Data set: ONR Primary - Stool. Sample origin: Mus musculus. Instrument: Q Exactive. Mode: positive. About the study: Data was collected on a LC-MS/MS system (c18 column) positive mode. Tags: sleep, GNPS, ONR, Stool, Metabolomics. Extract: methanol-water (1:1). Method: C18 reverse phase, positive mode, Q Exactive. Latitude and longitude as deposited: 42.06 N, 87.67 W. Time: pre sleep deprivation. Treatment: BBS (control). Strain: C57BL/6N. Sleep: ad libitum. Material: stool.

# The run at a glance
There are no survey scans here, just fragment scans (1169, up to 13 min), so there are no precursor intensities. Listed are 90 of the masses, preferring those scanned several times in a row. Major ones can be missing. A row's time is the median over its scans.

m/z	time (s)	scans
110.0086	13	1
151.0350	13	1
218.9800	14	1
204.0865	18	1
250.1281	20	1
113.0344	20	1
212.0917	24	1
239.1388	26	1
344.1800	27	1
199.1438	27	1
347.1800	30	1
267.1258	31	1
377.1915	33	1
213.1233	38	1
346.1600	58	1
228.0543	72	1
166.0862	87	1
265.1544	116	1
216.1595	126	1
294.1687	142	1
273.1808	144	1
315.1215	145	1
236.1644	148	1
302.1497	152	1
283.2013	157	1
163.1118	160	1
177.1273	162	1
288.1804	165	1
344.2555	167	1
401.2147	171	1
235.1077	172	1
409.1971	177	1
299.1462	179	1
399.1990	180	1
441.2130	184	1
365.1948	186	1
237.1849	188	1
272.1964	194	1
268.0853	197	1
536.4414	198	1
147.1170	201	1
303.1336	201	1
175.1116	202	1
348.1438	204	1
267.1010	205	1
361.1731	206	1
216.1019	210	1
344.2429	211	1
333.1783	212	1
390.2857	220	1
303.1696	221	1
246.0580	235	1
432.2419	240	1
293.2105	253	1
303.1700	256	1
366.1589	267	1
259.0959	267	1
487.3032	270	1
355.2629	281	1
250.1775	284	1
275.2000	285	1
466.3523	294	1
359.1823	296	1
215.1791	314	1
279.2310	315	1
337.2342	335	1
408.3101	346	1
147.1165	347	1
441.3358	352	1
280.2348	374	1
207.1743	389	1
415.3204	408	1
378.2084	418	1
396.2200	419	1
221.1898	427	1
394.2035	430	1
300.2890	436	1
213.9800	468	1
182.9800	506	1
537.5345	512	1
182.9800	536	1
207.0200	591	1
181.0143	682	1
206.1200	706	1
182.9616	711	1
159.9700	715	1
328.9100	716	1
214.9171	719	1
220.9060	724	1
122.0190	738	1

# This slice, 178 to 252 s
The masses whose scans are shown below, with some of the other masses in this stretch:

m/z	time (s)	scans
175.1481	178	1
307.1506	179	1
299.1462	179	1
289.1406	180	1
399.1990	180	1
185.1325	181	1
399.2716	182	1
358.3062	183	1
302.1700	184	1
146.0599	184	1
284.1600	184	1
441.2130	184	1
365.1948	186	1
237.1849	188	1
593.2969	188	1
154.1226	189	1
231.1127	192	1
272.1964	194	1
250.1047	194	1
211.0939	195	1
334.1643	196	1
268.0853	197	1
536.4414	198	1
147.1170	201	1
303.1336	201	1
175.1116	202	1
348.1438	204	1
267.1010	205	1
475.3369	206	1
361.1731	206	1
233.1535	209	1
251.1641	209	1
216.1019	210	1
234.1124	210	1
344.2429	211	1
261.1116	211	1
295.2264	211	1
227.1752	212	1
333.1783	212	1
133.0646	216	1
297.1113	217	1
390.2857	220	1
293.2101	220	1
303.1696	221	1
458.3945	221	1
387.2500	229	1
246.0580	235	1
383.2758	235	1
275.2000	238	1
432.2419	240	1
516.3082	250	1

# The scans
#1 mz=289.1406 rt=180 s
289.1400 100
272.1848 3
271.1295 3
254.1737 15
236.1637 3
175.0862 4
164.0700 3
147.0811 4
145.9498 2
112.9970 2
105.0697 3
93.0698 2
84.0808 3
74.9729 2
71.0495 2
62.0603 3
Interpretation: Precursor loses H2O to 271.1295. Small ions: 105.0697 C8H9+, 93.0698 C7H9+, 84.0808 C5H10N+, 71.0495 C4H7O+, 62.0603 C2H8NO+. Commonly read as 84.0808 (lysine or pipecolate immonium), though other structures fit. No formula scored well. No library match.

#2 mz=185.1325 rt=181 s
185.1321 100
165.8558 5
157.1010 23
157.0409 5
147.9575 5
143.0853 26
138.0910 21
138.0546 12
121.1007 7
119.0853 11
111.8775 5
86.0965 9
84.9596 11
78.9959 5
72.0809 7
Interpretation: Precursor loses C2H4 to 157.1010, C3H6 to 143.0853. Small ions: 157.1010 C12H13+, 143.0853 C11H11+, 119.0853 C9H11+. No formula scored well. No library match.

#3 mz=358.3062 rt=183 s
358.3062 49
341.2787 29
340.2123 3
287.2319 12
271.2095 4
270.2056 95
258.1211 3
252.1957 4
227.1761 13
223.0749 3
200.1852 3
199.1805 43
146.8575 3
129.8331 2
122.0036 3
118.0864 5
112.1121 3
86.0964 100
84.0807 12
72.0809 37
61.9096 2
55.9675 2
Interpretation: Ion C19H40N3O3+, likely [M+H]+ of C19H39N3O3; structure open. (p = 0.72).
Fragment ions: 72.0809 C4H10N+; 84.0807 C5H10N+; 86.0964 C5H12N+; 118.0864 C5H12NO2+; 199.1805 C11H23N2O+ (loss of C8H17NO2); 227.1761 C12H23N2O2+ (loss of C7H17NO); 270.2056 C15H28NO3+ (loss of C4H12N2); 287.2319 C15H31N2O3+ (loss of C4H9N); 341.2787 C19H37N2O3+ (loss of NH3); 358.3062 precursor
Possible structures for C19H39N3O3 [M+H]+ (probability): NCCCCNCCCNC(=O)CCCCCCCCCCC(=O)O (in silico) (0.14); something else (0.86)

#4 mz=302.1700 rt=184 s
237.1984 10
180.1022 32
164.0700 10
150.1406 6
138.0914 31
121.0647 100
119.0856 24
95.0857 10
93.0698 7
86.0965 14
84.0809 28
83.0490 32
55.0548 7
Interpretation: Candidate ion formulas, none certain: C13H24N3O5+ 0.63. The first would be C13H23N3O5 as [M+H]+. Under C13H24N3O5+: assigned ions: 180.1022 C10H14NO2+, 164.0700 C9H10NO2+, 138.0914 C8H12NO+, 121.0647 C8H9O+, 119.0856 C9H11+, 95.0857 C7H11+, 93.0698 C7H9+, 86.0965 C5H12N+, 84.0809 C5H10N+, 83.0490 C5H7O+, 55.0548 C4H7+. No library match.

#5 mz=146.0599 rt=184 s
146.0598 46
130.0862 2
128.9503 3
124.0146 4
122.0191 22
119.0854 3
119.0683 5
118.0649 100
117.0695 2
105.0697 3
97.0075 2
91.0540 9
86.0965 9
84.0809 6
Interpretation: Composition C9H8NO+; not identified further. (p = 1.00).
Fragment ions: 91.0540 C7H7+ (loss of C2HNO); 118.0649 C8H8N+ (loss of CO); 146.0598 precursor

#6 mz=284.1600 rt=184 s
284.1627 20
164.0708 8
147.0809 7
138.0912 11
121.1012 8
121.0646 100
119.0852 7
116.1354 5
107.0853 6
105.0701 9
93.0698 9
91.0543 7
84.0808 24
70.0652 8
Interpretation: C13H22N3O4+ fits the precursor's mass; [M+H]+ of C13H21N3O4. Structure not assigned.
Fragment ions: 70.0652 C4H8N+; 84.0808 C5H10N+; 91.0543 C7H7+ (loss of C6H15N3O4); 93.0698 C7H9+ (loss of C6H13N3O4); 105.0701 C8H9+ (loss of C5H13N3O4); 107.0853 C8H11+ (loss of C5H11N3O4); 119.0852 C9H11+ (loss of C4H11N3O4); 121.0646 C8H9O+ (loss of C5H13N3O3); 121.1012 C9H13+ (loss of C4H9N3O4); 138.0912 C8H12NO+ (loss of C5H10N2O3); 147.0809 C10H11O+ (loss of C3H11N3O3); 164.0708 C9H10NO2+ (loss of C4H12N2O2); 284.1627 precursor

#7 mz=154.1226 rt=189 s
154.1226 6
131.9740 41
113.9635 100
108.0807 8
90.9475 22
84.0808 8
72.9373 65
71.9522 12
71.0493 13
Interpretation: Composition C9H16NO+; not identified further. Some main peaks are unassigned, so the spectrum may be mixed.

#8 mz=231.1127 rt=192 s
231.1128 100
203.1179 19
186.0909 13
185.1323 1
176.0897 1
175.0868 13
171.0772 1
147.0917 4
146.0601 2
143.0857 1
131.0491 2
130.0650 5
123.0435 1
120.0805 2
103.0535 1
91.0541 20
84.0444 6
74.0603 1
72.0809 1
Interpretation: Composition C13H15N2O2+; not identified further. (p = 0.99).
Fragment ions: 72.0809 C4H10N+ (loss of C9H5NO2); 74.0603 C3H8NO+ (loss of C10H7NO); 84.0444 C4H6NO+ (loss of C9H9NO); 91.0541 C7H7+ (loss of C6H8N2O2); 103.0535 C8H7+ (loss of C5H8N2O2); 120.0805 C8H10N+ (loss of C5H5NO2); 123.0435 C7H7O2+ (loss of C6H8N2); 130.0650 C9H8N+ (loss of C4H7NO2); 131.0491 C9H7O+ (loss of C4H8N2O); 143.0857 C11H11+ (loss of C2H4N2O2); 146.0601 C9H8NO+ (loss of C4H7NO); 147.0917 C9H11N2+ (loss of C4H4O2); 175.0868 C10H11N2O+ (loss of C3H4O); 186.0909 C12H12NO+ (loss of CH3NO); 203.1179 C12H15N2O+ (loss of CO); 231.1128 precursor

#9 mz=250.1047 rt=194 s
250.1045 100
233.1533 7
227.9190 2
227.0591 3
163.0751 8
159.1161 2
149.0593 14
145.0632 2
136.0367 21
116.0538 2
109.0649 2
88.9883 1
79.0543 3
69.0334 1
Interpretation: Ion C11H17NNaO4+, likely [M+Na]+ of C11H17NO4; structure open. (p = 0.94).
Fragment ions: 69.0334 C4H5O+ (loss of C7H12NNaO3); 79.0543 C6H7+ (loss of C5H10NNaO4); 109.0649 C7H9O+ (loss of C4H8NNaO3); 136.0367 C5H7NNaO2+ (loss of C6H10O2); 145.0632 C8H10NaO+ (loss of C3H7NO3); 149.0593 C9H9O2+; 163.0751 C10H11O2+; 250.1045 precursor

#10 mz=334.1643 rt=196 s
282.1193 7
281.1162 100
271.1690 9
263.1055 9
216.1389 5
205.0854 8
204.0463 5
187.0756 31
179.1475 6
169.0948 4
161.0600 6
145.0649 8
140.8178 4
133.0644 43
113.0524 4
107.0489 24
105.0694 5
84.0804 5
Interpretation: Ion C18H24NO5+, likely [M+NH4]+ of C18H20O5; structure open. (p = 0.96).
Fragment ions: 105.0694 C8H9+; 107.0489 C7H7O+; 133.0644 C9H9O+; 145.0649 C10H9O+ (loss of C8H15NO4); 161.0600 C10H9O2+ (loss of C8H15NO3); 187.0756 C12H11O2+ (loss of C6H13NO3); 205.0854 C12H13O3+ (loss of C6H11NO2); 216.1389 C14H18NO+ (loss of C4H6O4); 263.1055 C18H15O2+; 281.1162 C18H17O3+ (loss of 2 H2O + NH3)

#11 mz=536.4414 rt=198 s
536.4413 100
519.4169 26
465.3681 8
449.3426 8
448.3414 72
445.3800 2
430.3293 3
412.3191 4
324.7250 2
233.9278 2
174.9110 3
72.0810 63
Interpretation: Composition C31H58N3O4+; not identified further. (p = 1.00). Likely class: Steroids and steroid derivatives.
Fragment ions: 72.0810 C4H10N+; 448.3414 C27H46NO4+ (loss of C4H12N2); 465.3681 C27H49N2O4+ (loss of C4H9N); 519.4169 C31H55N2O4+ (loss of NH3); 536.4413 precursor

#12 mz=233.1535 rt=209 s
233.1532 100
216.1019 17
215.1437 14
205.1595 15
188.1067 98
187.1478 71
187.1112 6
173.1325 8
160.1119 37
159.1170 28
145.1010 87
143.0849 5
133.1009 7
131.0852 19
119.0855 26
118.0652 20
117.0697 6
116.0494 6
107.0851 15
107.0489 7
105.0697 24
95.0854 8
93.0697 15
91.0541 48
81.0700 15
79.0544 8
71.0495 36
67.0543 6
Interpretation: Composition C15H21O2+; not identified further. (p = 1.00).
Fragment ions: 67.0543 C5H7+ (loss of C10H14O2); 71.0495 C4H7O+ (loss of C11H14O); 79.0544 C6H7+ (loss of C9H14O2); 81.0700 C6H9+ (loss of C9H12O2); 91.0541 C7H7+ (loss of C8H14O2); 93.0697 C7H9+ (loss of C8H12O2); 95.0854 C7H11+ (loss of C8H10O2); 105.0697 C8H9+ (loss of C7H12O2); 107.0489 C7H7O+ (loss of C8H14O); 107.0851 C8H11+ (loss of C7H10O2); 117.0697 C9H9+ (loss of C6H12O2); 119.0855 C9H11+ (loss of C6H10O2); 131.0852 C10H11+ (loss of C5H10O2); 133.1009 C10H13+ (loss of C5H8O2); 143.0849 C11H11+ (loss of C4H10O2); 145.1010 C11H13+ (loss of C4H8O2); 159.1170 C12H15+ (loss of C3H6O2); 173.1325 C13H17+ (loss of C2H4O2); 187.1112 C13H15O+ (loss of C2H6O); 187.1478 C14H19+ (loss of CH2O2); 215.1437 C15H19O+ (loss of H2O); 233.1532 precursor
Possible structures for C15H20O2 [M+H]+ (probability): C=C1C(=O)OC2CC3(C)CCCC(=C)C3CC12 (0.25); something else (0.75)

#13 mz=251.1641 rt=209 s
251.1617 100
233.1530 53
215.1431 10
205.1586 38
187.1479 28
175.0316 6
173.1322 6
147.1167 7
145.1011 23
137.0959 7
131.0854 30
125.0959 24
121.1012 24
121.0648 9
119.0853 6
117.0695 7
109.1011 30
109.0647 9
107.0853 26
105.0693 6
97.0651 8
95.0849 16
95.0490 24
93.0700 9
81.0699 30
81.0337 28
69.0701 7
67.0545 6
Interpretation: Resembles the [M+H-2H2O]+ spectrum of FA 18:2;O3 (m/z 293.2111); the precursor differs by -C3H6. 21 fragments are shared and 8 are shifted. Ion formula C15H23O3+. The link is tentative.
Fragment ions: 67.0545 C5H7+ (loss of C10H16O3); 69.0701 C5H9+ (loss of C10H14O3); 81.0337 C5H5O+ (loss of C10H18O2); 81.0699 C6H9+ (loss of C9H14O3); 93.0700 C7H9+ (loss of C8H14O3); 95.0490 C6H7O+ (loss of C9H16O2); 95.0849 C7H11+ (loss of C8H12O3); 97.0651 C6H9O+ (loss of C9H14O2); 105.0693 C8H9+ (loss of C7H14O3); 107.0853 C8H11+ (loss of C7H12O3); 109.0647 C7H9O+ (loss of C8H14O2); 109.1011 C8H13+ (loss of C7H10O3); 117.0695 C9H9+ (loss of C6H14O3); 119.0853 C9H11+ (loss of C6H12O3); 121.0648 C8H9O+ (loss of C7H14O2); 121.1012 C9H13+ (loss of C6H10O3); 125.0959 C8H13O+ (loss of C7H10O2); 131.0854 C10H11+ (loss of C5H12O3); 137.0959 C9H13O+ (loss of C6H10O2); 145.1011 C11H13+ (loss of C4H10O3); 147.1167 C11H15+ (loss of C4H8O3); 173.1322 C13H17+ (loss of C2H6O3); 187.1479 C14H19+ (loss of CH2O2 + H2O); 205.1586 C14H21O+ (loss of CH2O2); 215.1431 C15H19O+ (loss of 2 H2O); 233.1530 C15H21O2+ (loss of H2O); 251.1617 precursor

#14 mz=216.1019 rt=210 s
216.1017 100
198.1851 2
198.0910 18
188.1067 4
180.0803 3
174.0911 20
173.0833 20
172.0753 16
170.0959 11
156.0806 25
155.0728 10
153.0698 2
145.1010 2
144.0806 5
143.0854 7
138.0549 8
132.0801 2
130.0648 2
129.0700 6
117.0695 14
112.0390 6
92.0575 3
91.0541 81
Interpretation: Composition C13H14NO2+; not identified further. (p = 0.99).
Fragment ions: 91.0541 C7H7+ (loss of C6H7NO2); 112.0390 C5H6NO2+ (loss of C8H8); 117.0695 C9H9+ (loss of C4H5NO2); 129.0700 C10H9+ (loss of C3H5NO2); 138.0549 C7H8NO2+ (loss of C6H6); 143.0854 C11H11+ (loss of C2H3NO2); 144.0806 C10H10N+ (loss of C3H4O2); 155.0728 C11H9N+•; 156.0806 C11H10N+ (loss of C2H4O2); 170.0959 C12H12N+ (loss of CH2O2); 172.0753 C11H10NO+ (loss of C2H4O); 173.0833 C11H11NO+•; 174.0911 C11H12NO+ (loss of C2H2O); 188.1067 C12H14NO+ (loss of CO); 198.0910 C13H12NO+ (loss of H2O); 216.1017 precursor

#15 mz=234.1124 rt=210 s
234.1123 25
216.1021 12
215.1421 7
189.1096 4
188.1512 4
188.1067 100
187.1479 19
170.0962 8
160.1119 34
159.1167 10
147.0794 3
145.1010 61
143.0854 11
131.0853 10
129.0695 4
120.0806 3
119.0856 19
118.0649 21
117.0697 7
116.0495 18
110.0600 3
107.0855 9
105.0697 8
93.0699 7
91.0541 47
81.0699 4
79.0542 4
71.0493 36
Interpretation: Composition C13H16NO3+; not identified further. May be an in-source fragment. (p = 1.00).
Fragment ions: 71.0493 C4H7O+ (loss of C9H9NO2); 81.0699 C6H9+ (loss of C7H7NO3); 91.0541 C7H7+ (loss of C6H9NO3); 93.0699 C7H9+ (loss of C6H7NO3); 105.0697 C8H9+ (loss of C5H7NO3); 107.0855 C8H11+ (loss of C5H5NO3); 116.0495 C8H6N+ (loss of C5H10O3); 117.0697 C9H9+ (loss of C4H7NO3); 118.0649 C8H8N+ (loss of C5H8O3); 119.0856 C9H11+ (loss of C4H5NO3); 131.0853 C10H11+ (loss of C3H5NO3); 143.0854 C11H11+ (loss of C2H5NO3); 145.1010 C11H13+ (loss of C2H3NO3); 159.1167 C12H15+ (loss of CHNO3); 160.1119 C11H14N+ (loss of C2H2O3); 170.0962 C12H12N+ (loss of CH2O2 + H2O); 188.1067 C12H14NO+ (loss of CH2O2); 216.1021 C13H14NO2+ (loss of H2O); 234.1123 precursor

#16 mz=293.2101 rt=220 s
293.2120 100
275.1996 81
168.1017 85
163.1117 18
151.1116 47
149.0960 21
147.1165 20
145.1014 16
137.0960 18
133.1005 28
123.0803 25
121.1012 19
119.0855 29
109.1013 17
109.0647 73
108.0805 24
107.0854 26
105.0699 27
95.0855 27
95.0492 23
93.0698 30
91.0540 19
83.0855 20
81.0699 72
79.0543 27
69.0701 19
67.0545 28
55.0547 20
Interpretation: Ion C18H29O3+, likely [M+H]+ of C18H28O3; structure open. (p = 0.84).
Fragment ions: 55.0547 C4H7+; 67.0545 C5H7+; 69.0701 C5H9+; 79.0543 C6H7+; 81.0699 C6H9+; 83.0855 C6H11+; 91.0540 C7H7+; 93.0698 C7H9+; 95.0492 C6H7O+ (loss of C12H22O2); 95.0855 C7H11+ (loss of C11H18O3); 105.0699 C8H9+ (loss of C10H20O3); 107.0854 C8H11+ (loss of C10H18O3); 109.0647 C7H9O+ (loss of C11H20O2); 109.1013 C8H13+ (loss of C10H16O3); 119.0855 C9H11+ (loss of C9H18O3); 121.1012 C9H13+ (loss of C9H16O3); 123.0803 C8H11O+ (loss of C10H18O2); 133.1005 C10H13+ (loss of C8H16O3); 137.0960 C9H13O+ (loss of C9H16O2); 145.1014 C11H13+ (loss of C7H16O3); 147.1165 C11H15+ (loss of C7H14O3); 149.0960 C10H13O+ (loss of C8H16O2); 151.1116 C10H15O+ (loss of C8H14O2); 163.1117 C11H15O+ (loss of C7H14O2); 275.1996 C18H27O2+ (loss of H2O); 293.2120 precursor
Possible structures for C18H28O3 [M+H]+ (probability): FA 18:4+1O, CCC=CCC1C(=O)C=CC1CCCCCCCC(=O)O (0.10); 12,13(S)-EOTrE, CCC=CCC1OC1=CC=CCCCCCCCC(=O)O (0.05); something else (0.85)

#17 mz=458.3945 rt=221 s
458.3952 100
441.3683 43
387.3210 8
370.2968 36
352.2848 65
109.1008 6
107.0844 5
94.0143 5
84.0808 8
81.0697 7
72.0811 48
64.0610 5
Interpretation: Precursor loses NH3 to 441.3683. Small ions: 109.1008 C8H13+, 84.0808 C5H10N+, 81.0697 C6H9+, 72.0811 C4H10N+. Candidate ion formulas, none certain: C25H52N3O4+ 0.22. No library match.

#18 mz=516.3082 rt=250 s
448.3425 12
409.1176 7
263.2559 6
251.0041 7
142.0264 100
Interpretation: Best ion formula, uncertain: C26H47NO7P+. (p = 0.89).
Fragment ions: 142.0264 C2H9NO4P+
Possible structures for C26H46NO7P [M+H]+ (probability): AKML C, CC1CCCC=CCCCCCCCCC(O)CC=CC(OP(=O)(O)OCCN)CC=CC(=O)O1 (0.25); something else (0.75)

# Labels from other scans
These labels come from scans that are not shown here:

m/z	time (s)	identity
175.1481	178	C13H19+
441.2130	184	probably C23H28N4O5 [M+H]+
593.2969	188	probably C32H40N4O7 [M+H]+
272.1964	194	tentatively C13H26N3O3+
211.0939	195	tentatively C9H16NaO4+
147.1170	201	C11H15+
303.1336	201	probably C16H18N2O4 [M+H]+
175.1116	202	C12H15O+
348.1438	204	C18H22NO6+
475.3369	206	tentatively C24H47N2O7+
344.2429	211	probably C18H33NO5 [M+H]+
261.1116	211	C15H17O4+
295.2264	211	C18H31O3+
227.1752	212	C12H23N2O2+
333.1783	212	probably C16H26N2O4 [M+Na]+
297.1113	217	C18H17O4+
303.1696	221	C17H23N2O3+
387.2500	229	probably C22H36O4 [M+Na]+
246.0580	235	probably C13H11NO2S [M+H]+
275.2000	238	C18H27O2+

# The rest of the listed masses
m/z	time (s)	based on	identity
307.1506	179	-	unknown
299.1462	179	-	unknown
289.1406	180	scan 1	unknown
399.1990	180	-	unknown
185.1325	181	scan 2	unknown
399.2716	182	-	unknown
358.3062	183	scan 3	probably C19H39N3O3 [M+H]+
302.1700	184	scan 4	unknown
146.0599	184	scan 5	C9H8NO+
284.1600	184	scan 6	probably C13H21N3O4 [M+H]+
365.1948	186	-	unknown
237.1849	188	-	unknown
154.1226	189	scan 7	probably C9H16NO+ (the spectrum may be mixed)
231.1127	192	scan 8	C13H15N2O2+
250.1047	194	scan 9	probably C11H17NO4 [M+Na]+
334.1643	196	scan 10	probably C18H20O5 [M+NH4]+
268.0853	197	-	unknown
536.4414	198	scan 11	C31H58N3O4+
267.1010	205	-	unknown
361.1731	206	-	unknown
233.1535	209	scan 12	C15H21O2+
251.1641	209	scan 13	C15H23O3+
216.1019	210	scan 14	C13H14NO2+
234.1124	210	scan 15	C13H16NO3+
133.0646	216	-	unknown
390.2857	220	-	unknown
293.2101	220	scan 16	probably C18H28O3 [M+H]+
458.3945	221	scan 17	unknown
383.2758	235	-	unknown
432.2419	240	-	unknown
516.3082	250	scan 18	tentatively C26H47NO7P+